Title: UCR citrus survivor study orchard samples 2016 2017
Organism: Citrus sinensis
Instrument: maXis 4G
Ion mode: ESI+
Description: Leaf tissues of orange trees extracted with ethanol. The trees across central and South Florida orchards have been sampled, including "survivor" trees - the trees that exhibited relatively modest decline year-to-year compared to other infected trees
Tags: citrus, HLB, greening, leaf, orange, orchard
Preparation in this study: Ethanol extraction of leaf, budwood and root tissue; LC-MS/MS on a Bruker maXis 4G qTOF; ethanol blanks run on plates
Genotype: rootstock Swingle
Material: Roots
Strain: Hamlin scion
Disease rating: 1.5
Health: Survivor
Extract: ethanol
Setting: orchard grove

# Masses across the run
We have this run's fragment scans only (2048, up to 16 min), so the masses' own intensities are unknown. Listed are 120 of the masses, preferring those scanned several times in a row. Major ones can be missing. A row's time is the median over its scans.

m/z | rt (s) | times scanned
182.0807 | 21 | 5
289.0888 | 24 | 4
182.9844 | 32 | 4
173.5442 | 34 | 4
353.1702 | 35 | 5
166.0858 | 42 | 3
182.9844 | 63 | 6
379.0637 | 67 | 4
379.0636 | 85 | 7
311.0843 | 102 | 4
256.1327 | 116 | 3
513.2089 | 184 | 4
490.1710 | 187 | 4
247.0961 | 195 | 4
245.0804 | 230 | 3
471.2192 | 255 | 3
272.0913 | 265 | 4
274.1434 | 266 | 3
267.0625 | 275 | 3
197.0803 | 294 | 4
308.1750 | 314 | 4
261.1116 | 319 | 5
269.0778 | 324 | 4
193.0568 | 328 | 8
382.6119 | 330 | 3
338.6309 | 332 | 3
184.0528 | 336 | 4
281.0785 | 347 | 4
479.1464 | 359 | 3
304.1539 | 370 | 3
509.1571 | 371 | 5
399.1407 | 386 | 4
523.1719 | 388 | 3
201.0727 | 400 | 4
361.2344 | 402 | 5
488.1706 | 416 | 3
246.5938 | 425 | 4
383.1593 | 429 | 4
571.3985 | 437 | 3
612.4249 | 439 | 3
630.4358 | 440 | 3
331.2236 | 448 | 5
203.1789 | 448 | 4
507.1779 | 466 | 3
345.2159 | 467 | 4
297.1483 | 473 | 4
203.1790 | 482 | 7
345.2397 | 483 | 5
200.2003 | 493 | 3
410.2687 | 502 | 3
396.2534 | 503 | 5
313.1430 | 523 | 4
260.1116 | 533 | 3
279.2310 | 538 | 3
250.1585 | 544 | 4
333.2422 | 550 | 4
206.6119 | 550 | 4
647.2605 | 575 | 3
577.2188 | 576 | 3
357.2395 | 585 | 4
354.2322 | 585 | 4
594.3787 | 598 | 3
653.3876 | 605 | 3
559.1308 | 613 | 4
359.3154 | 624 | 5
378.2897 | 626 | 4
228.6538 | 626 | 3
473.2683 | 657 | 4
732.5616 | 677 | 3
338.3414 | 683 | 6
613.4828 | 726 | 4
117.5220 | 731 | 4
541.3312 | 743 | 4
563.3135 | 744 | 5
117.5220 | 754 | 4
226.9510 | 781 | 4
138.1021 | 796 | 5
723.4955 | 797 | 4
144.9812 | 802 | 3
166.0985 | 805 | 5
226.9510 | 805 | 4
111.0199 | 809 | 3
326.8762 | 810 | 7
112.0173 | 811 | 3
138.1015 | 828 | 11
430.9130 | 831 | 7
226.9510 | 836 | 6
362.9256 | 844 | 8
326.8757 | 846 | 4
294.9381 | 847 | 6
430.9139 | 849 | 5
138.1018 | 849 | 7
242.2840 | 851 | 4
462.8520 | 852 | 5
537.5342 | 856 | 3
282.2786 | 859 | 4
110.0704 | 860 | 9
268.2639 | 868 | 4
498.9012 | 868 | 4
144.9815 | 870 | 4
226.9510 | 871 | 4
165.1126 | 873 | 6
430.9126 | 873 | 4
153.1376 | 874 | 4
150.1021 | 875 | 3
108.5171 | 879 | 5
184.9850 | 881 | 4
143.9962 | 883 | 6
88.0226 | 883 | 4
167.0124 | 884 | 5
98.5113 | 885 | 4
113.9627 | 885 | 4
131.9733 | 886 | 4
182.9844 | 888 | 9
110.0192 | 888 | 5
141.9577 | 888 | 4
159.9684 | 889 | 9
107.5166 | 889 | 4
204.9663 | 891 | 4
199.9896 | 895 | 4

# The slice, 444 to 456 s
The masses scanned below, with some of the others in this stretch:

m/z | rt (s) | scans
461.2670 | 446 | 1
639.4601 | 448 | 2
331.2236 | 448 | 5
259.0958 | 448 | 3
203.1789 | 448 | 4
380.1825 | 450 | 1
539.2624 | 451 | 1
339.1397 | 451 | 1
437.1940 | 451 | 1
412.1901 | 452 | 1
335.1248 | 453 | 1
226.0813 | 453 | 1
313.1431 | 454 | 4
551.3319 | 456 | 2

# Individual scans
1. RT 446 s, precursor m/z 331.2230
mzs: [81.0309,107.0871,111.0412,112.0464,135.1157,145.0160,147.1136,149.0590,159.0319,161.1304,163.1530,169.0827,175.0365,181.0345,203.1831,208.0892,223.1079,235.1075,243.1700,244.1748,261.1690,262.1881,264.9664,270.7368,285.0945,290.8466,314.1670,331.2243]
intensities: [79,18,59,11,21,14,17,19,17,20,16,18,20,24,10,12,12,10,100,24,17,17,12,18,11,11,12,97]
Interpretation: Tentative composition C19H32NaO3+. This scan alone may not settle the call.
Fragment ions:
m/z 81.0309 C3H6NaO+
m/z 111.0412 C4H8NaO2+
m/z 149.0590 C9H9O2+
m/z 169.0827 C7H14NaO3+
m/z 175.0365 C8H8NaO3+
m/z 243.1700 C15H24NaO+
m/z 331.2243 C19H32NaO3+ (precursor)
Chance of each structure for C19H32O3 [M+Na]+:
CC1=CC2C(CC1OC(=O)C(C)C)C(C)CCC2C(C)(C)O, p=0.14
none of these, p=0.86

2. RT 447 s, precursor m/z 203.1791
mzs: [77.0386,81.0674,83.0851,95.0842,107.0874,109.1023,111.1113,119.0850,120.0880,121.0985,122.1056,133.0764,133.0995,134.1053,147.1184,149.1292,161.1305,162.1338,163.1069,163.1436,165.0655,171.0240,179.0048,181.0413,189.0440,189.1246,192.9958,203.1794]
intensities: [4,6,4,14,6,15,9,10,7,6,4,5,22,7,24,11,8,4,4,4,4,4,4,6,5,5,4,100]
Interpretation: Composition C15H23+; not identified further.

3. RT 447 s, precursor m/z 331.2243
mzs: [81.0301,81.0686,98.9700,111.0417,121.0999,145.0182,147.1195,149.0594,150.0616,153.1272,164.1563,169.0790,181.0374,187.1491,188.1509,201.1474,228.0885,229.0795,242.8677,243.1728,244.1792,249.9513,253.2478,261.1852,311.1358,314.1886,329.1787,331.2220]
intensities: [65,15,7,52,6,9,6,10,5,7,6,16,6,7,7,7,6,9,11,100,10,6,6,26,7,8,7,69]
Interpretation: Tentative composition C19H32NaO3+. Likely class: Prenol lipids. This scan alone may not settle the call.
Fragment ions:
m/z 81.0301 C3H6NaO+
m/z 111.0417 C4H8NaO2+
m/z 149.0594 C9H9O2+
m/z 153.1272 C10H17O+
m/z 187.1491 C14H19+
m/z 201.1474 C11H21O3+
m/z 261.1852 C17H25O2+
m/z 331.2220 C19H32NaO3+ (precursor)
Chance of each structure for C19H32O3 [M+Na]+:
CC1=CC2C(CC1OC(=O)C(C)C)C(C)CCC2C(C)(C)O, p=0.14
none of these, p=0.86

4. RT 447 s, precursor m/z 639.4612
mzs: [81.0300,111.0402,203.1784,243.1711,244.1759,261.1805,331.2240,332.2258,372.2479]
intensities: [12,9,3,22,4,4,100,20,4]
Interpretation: Tentative composition C38H64NaO6+.
Fragment ions:
m/z 81.0300 C3H6NaO+
m/z 111.0402 C4H8NaO2+
m/z 243.1711 C15H24NaO+

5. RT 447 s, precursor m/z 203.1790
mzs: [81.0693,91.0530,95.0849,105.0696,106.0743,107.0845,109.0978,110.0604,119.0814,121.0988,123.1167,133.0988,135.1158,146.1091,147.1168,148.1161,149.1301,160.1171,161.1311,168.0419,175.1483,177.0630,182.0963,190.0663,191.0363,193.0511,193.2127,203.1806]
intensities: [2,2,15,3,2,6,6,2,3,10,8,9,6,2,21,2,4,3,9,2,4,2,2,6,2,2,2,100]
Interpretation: Ion C15H23+, likely [M+H-H2O]+ of C15H24O; structure open. This scan alone may not settle the call.
Fragment ions:
m/z 81.0693 C6H9+
m/z 91.0530 C7H7+
m/z 95.0849 C7H11+
m/z 105.0696 C8H9+
m/z 107.0845 C8H11+
m/z 123.1167 C9H15+
m/z 135.1158 C10H15+
m/z 147.1168 C11H15+
m/z 161.1311 C12H17+
m/z 175.1483 C13H19+
m/z 203.1806 C15H23+ (precursor)

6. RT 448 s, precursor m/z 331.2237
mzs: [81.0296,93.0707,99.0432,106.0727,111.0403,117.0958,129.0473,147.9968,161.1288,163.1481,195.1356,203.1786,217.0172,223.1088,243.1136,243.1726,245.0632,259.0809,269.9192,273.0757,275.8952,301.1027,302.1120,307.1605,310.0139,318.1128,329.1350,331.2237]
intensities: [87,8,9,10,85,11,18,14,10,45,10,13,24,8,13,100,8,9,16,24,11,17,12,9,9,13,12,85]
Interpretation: Tentative composition C19H32NaO3+. Likely class: Prenol lipids. This scan alone may not settle the call.
Fragment ions:
m/z 81.0296 C3H6NaO+
m/z 93.0707 C7H9+
m/z 99.0432 C5H7O2+
m/z 111.0403 C4H8NaO2+
m/z 163.1481 C12H19+
m/z 195.1356 C10H20NaO2+
m/z 203.1786 C15H23+
m/z 331.2237 C19H32NaO3+ (precursor)
Chance of each structure for C19H32O3 [M+Na]+:
CC1=CC2C(CC1OC(=O)C(C)C)C(C)CCC2C(C)(C)O, p=0.14
none of these, p=0.86

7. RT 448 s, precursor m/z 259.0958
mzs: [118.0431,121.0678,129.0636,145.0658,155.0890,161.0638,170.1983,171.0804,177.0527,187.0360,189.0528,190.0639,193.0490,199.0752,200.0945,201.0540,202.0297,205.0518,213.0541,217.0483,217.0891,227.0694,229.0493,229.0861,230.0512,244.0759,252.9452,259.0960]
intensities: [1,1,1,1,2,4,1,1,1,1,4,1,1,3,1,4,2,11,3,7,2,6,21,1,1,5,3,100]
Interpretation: Ion C15H15O4+, likely [M+H]+ of C15H14O4; structure open.
Fragment ions:
m/z 145.0658 C10H9O+
m/z 171.0804 C12H11O+
m/z 189.0528 C11H9O3+
m/z 193.0490 C10H9O4+
m/z 199.0752 C13H11O2+
m/z 201.0540 C12H9O3+
m/z 213.0541 C13H9O3+
m/z 217.0483 C12H9O4+
m/z 227.0694 C14H11O3+
m/z 229.0493 C13H9O4+
m/z 229.0861 C14H13O3+
m/z 259.0960 C15H15O4+ (precursor)
Chance of each structure for C15H14O4 [M+H]+:
Xanthoxyletin, COc1c2c(cc3oc(=O)ccc13)OC(C)(C)C=C2, p=0.24
5-Methoxyseselin, COc1cc2c(c3oc(=O)ccc13)C=CC(C)(C)O2, p=0.07
none of these, p=0.69

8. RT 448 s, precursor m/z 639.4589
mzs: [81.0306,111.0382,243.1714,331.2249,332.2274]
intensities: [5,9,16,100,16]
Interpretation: Tentative composition C38H64NaO6+.
Fragment ions:
m/z 81.0306 C3H6NaO+
m/z 243.1714 C15H24NaO+

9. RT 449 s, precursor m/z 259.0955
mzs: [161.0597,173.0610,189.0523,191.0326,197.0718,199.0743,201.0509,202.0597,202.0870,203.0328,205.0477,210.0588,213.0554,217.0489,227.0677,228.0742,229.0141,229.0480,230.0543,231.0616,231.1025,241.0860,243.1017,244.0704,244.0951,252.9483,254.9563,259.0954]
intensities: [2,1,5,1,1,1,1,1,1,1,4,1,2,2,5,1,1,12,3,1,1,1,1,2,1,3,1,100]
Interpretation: Composition C15H15O4+; not identified further. This scan alone may not settle the call.
Fragment ions:
m/z 161.0597 C10H9O2+
m/z 173.0610 C11H9O2+
m/z 191.0326 C10H7O4+
m/z 199.0743 C13H11O2+
m/z 203.0328 C11H7O4+
m/z 205.0477 C11H9O4+
m/z 213.0554 C13H9O3+
m/z 217.0489 C12H9O4+
m/z 229.0480 C13H9O4+
m/z 231.1025 C14H15O3+
m/z 241.0860 C15H13O3+
m/z 259.0954 C15H15O4+ (precursor)

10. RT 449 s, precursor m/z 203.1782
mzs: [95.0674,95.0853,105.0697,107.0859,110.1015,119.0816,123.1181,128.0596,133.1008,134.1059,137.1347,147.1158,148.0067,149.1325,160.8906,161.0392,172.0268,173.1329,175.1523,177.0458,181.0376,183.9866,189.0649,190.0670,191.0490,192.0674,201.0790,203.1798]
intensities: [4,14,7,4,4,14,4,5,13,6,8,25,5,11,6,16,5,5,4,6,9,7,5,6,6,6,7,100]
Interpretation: Composition C15H23+; not identified further.

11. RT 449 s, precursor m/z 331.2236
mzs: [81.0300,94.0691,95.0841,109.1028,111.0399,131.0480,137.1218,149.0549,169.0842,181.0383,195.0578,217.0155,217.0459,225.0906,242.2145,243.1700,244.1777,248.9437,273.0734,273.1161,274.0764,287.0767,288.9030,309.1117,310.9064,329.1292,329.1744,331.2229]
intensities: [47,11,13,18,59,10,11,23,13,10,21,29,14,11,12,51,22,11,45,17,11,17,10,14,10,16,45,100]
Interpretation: Tentative composition C19H32NaO3+. This scan alone may not settle the call. Much of the strong signal is not assigned to this ion.

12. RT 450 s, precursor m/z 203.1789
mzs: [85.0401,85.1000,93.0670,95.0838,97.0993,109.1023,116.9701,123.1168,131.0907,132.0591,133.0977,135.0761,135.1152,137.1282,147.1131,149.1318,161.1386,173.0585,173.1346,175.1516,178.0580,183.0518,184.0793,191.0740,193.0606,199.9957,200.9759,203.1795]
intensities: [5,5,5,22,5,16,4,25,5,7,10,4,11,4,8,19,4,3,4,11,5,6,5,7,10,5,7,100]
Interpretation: Composition C15H23+; not identified further.

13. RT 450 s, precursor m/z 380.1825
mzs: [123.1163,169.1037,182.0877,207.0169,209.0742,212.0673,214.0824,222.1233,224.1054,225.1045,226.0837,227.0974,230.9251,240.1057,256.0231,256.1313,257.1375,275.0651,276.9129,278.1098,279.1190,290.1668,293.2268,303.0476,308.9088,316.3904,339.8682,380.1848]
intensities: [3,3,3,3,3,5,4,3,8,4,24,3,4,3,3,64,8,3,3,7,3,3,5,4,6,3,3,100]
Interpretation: Tentative composition C21H27NNaO4+.
Fragment ions:
m/z 123.1163 C9H15+
m/z 212.0673 C11H11NNaO2+
m/z 214.0824 C11H13NNaO2+
m/z 222.1233 C14H17NNa+
m/z 226.0837 C12H13NNaO2+
m/z 380.1848 C21H27NNaO4+ (precursor)

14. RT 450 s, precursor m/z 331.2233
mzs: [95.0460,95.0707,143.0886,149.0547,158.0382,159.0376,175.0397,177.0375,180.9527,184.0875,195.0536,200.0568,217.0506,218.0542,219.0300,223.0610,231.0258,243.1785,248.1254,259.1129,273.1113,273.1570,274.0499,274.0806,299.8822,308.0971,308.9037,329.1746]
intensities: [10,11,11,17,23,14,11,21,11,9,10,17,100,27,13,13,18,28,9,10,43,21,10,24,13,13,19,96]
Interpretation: Tentative composition C19H32NaO3+. This scan alone may not settle the call. Much of the strong signal is not assigned to this ion.

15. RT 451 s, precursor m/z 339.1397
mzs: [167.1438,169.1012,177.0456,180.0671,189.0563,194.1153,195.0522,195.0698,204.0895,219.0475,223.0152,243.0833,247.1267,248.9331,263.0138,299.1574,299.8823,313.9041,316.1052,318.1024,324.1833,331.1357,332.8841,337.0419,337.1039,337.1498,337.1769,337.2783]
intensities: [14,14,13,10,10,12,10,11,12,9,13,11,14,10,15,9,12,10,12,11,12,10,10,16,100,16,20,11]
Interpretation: Small ions: 169.1012 C13H13+, 167.1438 C11H19O+.

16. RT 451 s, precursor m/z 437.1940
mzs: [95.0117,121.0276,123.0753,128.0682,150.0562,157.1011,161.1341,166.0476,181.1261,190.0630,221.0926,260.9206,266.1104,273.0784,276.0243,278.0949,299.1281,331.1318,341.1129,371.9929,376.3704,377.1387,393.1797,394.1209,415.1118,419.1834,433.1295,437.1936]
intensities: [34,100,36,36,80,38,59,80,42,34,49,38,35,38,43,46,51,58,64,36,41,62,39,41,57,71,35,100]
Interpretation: Tentative composition C24H30NaO6+. This ion alone may not settle the call. Much of the strong signal is not assigned to this ion.

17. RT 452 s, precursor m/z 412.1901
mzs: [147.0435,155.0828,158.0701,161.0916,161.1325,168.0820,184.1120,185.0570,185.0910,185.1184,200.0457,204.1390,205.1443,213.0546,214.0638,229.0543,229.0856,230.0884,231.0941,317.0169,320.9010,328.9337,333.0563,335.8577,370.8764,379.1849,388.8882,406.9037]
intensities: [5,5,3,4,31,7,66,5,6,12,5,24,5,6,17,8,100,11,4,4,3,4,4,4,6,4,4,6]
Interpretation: Small ions: 161.1325 C12H17+. Formula candidates: C19H30N3O5S+ 0.15.

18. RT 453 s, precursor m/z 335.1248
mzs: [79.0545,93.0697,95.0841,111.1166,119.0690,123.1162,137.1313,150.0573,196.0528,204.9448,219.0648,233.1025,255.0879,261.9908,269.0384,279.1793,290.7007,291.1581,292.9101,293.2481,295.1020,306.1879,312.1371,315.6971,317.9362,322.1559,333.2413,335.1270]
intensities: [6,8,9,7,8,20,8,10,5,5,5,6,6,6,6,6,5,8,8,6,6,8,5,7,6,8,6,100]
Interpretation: Composition C19H20NaO4+; not identified further. This ion alone may not settle the call.

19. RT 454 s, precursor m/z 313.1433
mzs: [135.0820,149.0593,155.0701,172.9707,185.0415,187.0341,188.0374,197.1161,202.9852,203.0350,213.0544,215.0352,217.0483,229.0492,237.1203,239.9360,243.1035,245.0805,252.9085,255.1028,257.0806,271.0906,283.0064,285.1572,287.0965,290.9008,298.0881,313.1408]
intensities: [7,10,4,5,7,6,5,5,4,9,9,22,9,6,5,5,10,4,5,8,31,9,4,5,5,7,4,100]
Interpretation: Ion C19H21O4+, likely [M+H]+ of C19H20O4; structure open.
Fragment ions:
m/z 149.0593 C9H9O2+
m/z 155.0701 C8H11O3+
m/z 197.1161 C11H17O3+
m/z 203.0350 C11H7O4+
m/z 213.0544 C13H9O3+
m/z 215.0352 C12H7O4+
m/z 217.0483 C12H9O4+
m/z 229.0492 C13H9O4+
m/z 245.0805 C14H13O4+
m/z 255.1028 C16H15O3+
m/z 257.0806 C15H13O4+
m/z 313.1408 C19H21O4+ (precursor)

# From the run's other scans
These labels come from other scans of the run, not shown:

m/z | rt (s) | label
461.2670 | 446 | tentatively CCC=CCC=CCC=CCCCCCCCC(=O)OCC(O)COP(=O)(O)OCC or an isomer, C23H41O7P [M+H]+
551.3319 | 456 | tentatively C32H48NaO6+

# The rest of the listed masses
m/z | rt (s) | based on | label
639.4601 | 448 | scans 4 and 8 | tentatively C38H64NaO6+
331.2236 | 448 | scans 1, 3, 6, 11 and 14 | tentatively C19H32NaO3+
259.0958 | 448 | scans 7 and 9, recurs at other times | probably C15H14O4 [M+H]+ (perhaps background, or a peak's tail)
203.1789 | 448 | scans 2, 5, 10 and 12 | probably C15H24O [M+H-H2O]+
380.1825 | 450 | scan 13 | tentatively C21H27NNaO4+
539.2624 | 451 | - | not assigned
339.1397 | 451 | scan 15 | not assigned
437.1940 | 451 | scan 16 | tentatively C24H30NaO6+ (the spectrum may be mixed)
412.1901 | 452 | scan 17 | not assigned
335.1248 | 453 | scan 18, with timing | probably [M+Na]+ of the molecule that gives 313.1431 (C19H20O4)
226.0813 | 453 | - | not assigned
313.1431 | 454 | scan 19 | probably C19H20O4 [M+H]+

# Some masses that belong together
- At 454 s, 2 masses probably come from one molecule, C19H20O4: 313.1431 [M+H]+ and 335.1248 [M+Na]+.